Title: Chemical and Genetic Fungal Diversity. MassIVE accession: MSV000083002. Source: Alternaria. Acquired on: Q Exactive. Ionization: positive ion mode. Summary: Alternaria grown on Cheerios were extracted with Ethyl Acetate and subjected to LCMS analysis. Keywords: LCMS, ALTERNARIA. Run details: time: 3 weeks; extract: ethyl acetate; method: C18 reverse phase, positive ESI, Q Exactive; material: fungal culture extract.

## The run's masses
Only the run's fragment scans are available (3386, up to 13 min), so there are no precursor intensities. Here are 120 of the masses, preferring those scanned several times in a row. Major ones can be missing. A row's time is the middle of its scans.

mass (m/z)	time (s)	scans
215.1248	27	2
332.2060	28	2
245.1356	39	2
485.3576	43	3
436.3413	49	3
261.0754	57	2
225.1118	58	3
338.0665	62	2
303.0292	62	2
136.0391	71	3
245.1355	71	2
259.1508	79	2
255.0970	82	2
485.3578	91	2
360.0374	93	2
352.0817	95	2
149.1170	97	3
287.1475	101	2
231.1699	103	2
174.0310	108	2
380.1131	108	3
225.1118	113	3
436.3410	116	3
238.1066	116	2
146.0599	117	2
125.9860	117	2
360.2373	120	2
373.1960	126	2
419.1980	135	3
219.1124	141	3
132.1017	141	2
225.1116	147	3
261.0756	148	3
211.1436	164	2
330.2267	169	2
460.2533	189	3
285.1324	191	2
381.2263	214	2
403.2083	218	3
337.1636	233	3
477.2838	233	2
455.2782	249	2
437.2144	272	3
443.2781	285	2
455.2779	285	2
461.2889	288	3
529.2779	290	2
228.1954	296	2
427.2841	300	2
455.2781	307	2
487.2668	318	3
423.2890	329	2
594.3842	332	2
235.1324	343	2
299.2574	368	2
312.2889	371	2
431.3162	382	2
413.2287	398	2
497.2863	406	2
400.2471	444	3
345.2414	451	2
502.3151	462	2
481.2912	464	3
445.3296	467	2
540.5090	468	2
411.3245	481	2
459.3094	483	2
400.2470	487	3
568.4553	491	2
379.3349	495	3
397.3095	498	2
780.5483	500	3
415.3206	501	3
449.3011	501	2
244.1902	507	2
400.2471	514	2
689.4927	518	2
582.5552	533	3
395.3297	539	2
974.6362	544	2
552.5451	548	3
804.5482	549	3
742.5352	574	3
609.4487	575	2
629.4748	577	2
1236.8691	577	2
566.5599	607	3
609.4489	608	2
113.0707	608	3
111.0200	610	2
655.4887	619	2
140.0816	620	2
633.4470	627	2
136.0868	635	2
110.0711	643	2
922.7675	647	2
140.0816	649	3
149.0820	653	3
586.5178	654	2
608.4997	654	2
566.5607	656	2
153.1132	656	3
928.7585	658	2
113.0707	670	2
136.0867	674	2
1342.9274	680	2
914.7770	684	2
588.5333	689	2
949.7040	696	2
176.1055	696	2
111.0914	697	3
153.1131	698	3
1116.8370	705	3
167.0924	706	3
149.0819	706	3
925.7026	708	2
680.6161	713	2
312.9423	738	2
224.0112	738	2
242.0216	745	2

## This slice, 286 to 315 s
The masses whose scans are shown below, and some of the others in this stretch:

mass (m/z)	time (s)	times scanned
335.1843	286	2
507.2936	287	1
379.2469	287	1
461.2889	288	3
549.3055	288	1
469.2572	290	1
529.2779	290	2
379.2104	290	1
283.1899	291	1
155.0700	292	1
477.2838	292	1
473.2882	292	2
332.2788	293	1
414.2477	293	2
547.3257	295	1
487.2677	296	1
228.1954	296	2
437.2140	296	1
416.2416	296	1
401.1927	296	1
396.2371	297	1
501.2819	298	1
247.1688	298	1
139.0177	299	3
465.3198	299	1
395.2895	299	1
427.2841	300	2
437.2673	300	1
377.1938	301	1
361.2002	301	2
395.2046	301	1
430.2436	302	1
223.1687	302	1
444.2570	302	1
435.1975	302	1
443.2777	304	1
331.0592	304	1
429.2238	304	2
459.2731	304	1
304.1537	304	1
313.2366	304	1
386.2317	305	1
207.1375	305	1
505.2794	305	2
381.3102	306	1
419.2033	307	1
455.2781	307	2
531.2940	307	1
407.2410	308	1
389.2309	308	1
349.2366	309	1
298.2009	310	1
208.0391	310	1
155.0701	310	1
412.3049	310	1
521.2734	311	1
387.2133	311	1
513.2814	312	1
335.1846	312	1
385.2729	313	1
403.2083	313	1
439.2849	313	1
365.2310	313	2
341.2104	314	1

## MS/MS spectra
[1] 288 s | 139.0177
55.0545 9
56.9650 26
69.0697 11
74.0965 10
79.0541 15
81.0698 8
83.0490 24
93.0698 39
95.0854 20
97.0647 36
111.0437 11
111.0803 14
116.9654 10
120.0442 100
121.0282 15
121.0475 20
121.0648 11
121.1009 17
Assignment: Probably not a sample metabolite as such: calcium adduct ion, CaC4H7N2O+. This scan alone may not settle the call. (p = 0.77)

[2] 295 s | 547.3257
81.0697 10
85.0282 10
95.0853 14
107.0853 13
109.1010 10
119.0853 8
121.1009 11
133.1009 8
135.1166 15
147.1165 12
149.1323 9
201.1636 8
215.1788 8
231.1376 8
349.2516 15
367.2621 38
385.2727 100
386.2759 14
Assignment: C31H47O8+; most likely C31H46O8 as [M+H]+. No structure assigned. (p = 0.85)

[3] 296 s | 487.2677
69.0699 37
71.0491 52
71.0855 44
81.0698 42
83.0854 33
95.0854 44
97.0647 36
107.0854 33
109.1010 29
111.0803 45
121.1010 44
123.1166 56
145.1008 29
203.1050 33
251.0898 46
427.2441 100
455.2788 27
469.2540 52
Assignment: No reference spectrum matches. Formula: undetermined. Low-mass fragments fit 111.0803 C7H11O+, 95.0854 C7H11+, 81.0698 C6H9+, 71.0855 C5H11+, 71.0491 C4H7O+.

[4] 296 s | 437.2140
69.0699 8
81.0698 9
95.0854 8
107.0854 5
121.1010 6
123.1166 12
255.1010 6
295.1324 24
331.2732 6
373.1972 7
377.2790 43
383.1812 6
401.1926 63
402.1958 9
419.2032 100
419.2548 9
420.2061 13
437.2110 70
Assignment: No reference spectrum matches. Formula: undetermined. Losses from the precursor: H2O to 419.2032, 2 H2O to 401.1926. Low-mass fragments fit 107.0854 C8H11+, 95.0854 C7H11+, 81.0698 C6H9+, 69.0699 C5H9+.

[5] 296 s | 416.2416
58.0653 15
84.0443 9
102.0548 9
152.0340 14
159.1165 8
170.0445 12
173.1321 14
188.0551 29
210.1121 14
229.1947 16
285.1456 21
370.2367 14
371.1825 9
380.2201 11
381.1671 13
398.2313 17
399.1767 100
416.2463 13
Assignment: C24H34NO5+; most likely C24H33NO5 as [M+H]+. No structure assigned. (p = 0.77)

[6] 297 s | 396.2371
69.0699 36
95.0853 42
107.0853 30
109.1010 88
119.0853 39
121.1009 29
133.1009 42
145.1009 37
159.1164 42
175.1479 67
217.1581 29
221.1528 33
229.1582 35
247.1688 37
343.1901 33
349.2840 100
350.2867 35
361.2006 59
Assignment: Ion formula probably C21H34NO6+. (p = 0.83)

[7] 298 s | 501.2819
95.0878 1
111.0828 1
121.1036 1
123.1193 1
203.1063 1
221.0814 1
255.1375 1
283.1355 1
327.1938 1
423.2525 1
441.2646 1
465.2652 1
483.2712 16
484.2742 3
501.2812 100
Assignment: C27H42NaO7+; most likely C27H42O7 as [M+Na]+. No structure assigned. This scan alone may not settle the call. (p = 0.88)

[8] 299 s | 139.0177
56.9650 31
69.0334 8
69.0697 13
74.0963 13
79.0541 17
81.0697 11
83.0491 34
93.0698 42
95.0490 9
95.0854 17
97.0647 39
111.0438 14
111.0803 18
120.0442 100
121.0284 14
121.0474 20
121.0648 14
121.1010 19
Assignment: Probably not a sample metabolite as such: calcium adduct ion, CaC4H7N2O+. This scan alone may not settle the call. (p = 0.77)

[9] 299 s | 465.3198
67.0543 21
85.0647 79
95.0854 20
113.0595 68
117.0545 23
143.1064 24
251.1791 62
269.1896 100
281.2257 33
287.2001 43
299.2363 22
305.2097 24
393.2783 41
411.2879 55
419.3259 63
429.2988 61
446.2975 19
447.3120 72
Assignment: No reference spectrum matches. Formula: undetermined. Losses from the precursor: 2 H2O to 429.2988, 3 H2O to 411.2879. Low-mass fragments fit 143.1064 C8H15O2+, 117.0545 C5H9O3+, 113.0595 C6H9O2+, 85.0647 C5H9O+, 67.0543 C5H7+.

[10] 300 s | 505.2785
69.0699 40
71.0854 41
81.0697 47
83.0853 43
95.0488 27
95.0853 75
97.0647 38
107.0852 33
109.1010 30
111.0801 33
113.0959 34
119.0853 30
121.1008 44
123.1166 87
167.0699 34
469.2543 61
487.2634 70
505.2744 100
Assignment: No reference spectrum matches. Formula: undetermined. Low-mass fragments fit 95.0853 C7H11+, 83.0853 C6H11+, 81.0697 C6H9+, 71.0854 C5H11+, 69.0699 C5H9+.

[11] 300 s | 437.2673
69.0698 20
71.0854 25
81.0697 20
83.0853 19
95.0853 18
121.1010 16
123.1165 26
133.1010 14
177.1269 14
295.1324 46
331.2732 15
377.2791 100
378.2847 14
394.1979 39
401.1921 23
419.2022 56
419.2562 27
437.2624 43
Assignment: Ion formula C28H37O4+; adduct and structure open. Possibly formed in the source. (p = 0.90)

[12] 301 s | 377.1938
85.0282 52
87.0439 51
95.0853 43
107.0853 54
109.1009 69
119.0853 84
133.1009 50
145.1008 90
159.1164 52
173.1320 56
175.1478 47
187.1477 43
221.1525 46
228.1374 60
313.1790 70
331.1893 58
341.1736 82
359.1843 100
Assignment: C21H29O6+; most likely C21H28O6 as [M+H]+. No structure assigned. (p = 0.75)

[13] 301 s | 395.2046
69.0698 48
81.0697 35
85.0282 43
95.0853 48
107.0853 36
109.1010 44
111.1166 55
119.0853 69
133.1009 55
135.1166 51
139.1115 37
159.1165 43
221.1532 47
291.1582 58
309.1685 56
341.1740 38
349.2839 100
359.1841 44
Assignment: Ion formula probably C21H31O7+. This scan alone may not settle the call. (p = 0.60).
Ranked candidates for C21H30O7 [M+H]+:
- Emerone C, Cc1oc(=O)c2c(c1C)OC1(C)C(C2)C(C)C(C)(O)OC1C(O)C(=O)C(C)C (21%)
- other (79%)

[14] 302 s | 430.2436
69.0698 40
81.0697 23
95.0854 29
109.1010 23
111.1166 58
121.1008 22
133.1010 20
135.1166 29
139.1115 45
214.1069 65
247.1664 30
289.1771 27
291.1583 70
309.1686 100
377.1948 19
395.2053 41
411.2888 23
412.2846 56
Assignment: Ion formula probably C21H36NO8+. This ion alone may not settle the call. (p = 0.58)

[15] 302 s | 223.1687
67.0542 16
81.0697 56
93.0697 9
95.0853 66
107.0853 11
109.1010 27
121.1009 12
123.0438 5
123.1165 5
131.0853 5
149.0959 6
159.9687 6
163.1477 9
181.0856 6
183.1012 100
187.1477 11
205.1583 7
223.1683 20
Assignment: Fragments: 95.0853 C7H11+, 81.0697 C6H9+. Ion formula C14H23O2+; adduct and structure open. (p = 1.00)

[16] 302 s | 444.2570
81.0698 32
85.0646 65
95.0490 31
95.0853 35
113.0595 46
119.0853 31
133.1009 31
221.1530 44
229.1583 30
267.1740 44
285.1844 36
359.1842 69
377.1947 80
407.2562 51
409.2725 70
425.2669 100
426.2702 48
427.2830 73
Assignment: Assigned product ions: 377.1947 C21H29O6+, 359.1842 C21H27O5+. C22H38NO8+; most likely C22H34O8 as [M+NH4]+. No structure assigned. (p = 0.81)

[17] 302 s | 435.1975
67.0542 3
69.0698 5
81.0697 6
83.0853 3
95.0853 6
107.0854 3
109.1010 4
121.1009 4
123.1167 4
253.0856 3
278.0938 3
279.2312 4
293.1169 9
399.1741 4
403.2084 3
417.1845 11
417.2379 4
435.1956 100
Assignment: Ion formula probably C21H32NaO8+. (p = 0.68)

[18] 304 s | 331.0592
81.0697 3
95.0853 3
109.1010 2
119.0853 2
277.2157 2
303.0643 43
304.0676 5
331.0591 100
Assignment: Ion formula probably C20H11O5+. (p = 0.78).
Ranked candidates for C20H10O5 [M+H]+:
- O=C1C(O)=c2c(c3ccc(=O)c4c(O)ccc2c4-3)-c2cccc(O)c21 (24%)
- other (76%)

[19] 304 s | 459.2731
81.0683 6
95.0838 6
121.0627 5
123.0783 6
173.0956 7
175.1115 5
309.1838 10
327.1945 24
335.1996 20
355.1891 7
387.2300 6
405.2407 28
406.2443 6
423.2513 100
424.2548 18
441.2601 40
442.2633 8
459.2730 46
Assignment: Ion formula C27H39O6+; adduct and structure open. This scan alone may not settle the call. (p = 0.98)

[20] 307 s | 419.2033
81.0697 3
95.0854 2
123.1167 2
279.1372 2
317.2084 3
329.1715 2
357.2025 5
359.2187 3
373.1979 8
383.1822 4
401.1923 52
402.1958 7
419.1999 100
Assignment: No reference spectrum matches. Ranked ion formulas (unconfirmed): C21H32NaO7+, score 0.89. Top candidate: [M+Na]+ of C21H32O7. Losses from the precursor: H2O to 401.1923, CH2O2 to 373.1979. Low-mass fragments fit 81.0697 C6H9+.

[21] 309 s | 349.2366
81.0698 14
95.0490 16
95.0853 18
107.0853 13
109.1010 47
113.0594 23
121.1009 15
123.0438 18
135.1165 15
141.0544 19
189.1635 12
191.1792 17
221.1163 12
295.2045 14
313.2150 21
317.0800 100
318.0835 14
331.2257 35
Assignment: Fragments: 331.2257 C21H31O3+, 109.1010 C8H13+. C21H33O4+; most likely C21H32O4 as [M+H]+. No structure assigned. (p = 0.91)

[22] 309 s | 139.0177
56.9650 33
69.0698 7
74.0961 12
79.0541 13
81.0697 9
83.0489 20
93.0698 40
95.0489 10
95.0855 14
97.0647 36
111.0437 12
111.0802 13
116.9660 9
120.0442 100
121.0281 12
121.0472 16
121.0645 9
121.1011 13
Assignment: Probably not a sample metabolite as such: calcium adduct ion, CaC4H7N2O+. This scan alone may not settle the call. (p = 0.77)

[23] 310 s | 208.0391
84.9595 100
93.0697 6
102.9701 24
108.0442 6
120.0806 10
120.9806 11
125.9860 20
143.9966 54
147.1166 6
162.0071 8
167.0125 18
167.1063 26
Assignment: Probably not a sample metabolite as such: calcium adduct ion, CaC7H10N3O2+. (p = 0.53)

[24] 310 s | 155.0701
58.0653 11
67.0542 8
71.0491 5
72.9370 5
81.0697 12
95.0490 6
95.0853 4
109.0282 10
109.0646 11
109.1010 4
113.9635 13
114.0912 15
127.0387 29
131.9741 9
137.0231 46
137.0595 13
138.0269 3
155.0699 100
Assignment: C8H11O3+; most likely C8H10O3 as [M+H]+. No structure assigned.

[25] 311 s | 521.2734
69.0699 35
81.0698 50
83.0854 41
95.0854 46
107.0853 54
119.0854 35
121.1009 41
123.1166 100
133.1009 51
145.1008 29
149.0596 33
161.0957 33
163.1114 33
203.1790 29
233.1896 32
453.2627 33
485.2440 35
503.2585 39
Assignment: Fragment formulas: 107.0853 C8H11+, 95.0854 C7H11+, 83.0854 C6H11+, 81.0698 C6H9+. Ion formula probably C28H41O9+. (p = 0.81)

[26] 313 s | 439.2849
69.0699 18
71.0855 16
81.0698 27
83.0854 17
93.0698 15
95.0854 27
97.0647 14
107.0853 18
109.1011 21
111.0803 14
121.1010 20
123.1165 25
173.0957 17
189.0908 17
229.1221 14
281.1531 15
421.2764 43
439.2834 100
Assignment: Ion formula C28H39O4+; adduct and structure open. (p = 0.98)

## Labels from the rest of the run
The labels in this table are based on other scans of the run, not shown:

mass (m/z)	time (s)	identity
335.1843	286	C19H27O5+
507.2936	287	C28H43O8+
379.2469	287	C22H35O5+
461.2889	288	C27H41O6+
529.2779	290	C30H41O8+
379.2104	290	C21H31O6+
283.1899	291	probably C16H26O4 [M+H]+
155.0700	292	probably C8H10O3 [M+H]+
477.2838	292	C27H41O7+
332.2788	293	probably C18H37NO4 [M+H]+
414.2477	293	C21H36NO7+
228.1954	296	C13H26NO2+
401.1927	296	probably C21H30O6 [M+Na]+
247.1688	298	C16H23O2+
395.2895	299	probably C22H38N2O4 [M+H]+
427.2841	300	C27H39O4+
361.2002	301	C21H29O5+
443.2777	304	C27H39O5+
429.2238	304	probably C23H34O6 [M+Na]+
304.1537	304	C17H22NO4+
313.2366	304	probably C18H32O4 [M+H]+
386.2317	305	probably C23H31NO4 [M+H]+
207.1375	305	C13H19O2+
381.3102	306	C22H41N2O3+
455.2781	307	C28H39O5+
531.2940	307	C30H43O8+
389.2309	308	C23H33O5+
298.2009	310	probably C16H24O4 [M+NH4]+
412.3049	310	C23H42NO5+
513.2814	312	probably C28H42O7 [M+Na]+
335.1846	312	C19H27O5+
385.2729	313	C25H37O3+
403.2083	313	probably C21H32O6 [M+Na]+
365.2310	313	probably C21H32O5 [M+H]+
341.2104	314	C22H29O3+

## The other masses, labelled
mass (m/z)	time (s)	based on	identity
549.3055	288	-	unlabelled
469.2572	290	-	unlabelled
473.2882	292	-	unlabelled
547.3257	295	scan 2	probably C31H46O8 [M+H]+
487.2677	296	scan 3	unlabelled
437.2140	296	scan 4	unlabelled
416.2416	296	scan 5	probably C24H33NO5 [M+H]+
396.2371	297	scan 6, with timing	probably [M+NH4]+ of the molecule that gives 401.1927 (C21H30O6)
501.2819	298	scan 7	probably C27H42O7 [M+Na]+
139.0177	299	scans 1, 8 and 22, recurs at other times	probably a calcium adduct ion (perhaps background, or a peak's tail)
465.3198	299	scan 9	unlabelled
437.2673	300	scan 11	probably C28H37O4+
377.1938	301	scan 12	probably C21H28O6 [M+H]+
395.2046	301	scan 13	tentatively C21H31O7+
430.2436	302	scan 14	tentatively C21H36NO8+
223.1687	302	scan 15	C14H23O2+
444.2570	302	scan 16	probably C22H34O8 [M+NH4]+
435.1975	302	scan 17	tentatively C21H32NaO8+
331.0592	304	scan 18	tentatively C20H11O5+
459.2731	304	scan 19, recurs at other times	probably C27H39O6+ (perhaps background, or a peak's tail)
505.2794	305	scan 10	unlabelled
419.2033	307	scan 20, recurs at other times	unlabelled (perhaps background, or a peak's tail)
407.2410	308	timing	probably [M+H]+ of the molecule that gives 429.2238 (C23H34O6)
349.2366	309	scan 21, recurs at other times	probably C21H32O4 [M+H]+ (perhaps background, or a peak's tail)
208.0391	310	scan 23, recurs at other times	probably a calcium adduct ion (perhaps background, or a peak's tail)
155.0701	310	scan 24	probably C8H10O3 [M+H]+
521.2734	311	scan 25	tentatively C28H41O9+
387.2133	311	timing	probably [M+Na]+ of the molecule that gives 365.2310 (C21H32O5)
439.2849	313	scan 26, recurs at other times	C28H39O4+ (perhaps background, or a peak's tail)

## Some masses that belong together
- At 296 s, 2 masses probably come from one molecule, C21H30O6: 401.1927 [M+Na]+ and 396.2371 [M+NH4]+.
- At 304 s, 2 masses probably come from one molecule, C23H34O6: 429.2238 [M+Na]+ and 407.2410 [M+H]+.
- At 313 s, 2 masses probably come from one molecule, C21H32O5: 365.2310 [M+H]+ and 387.2133 [M+Na]+.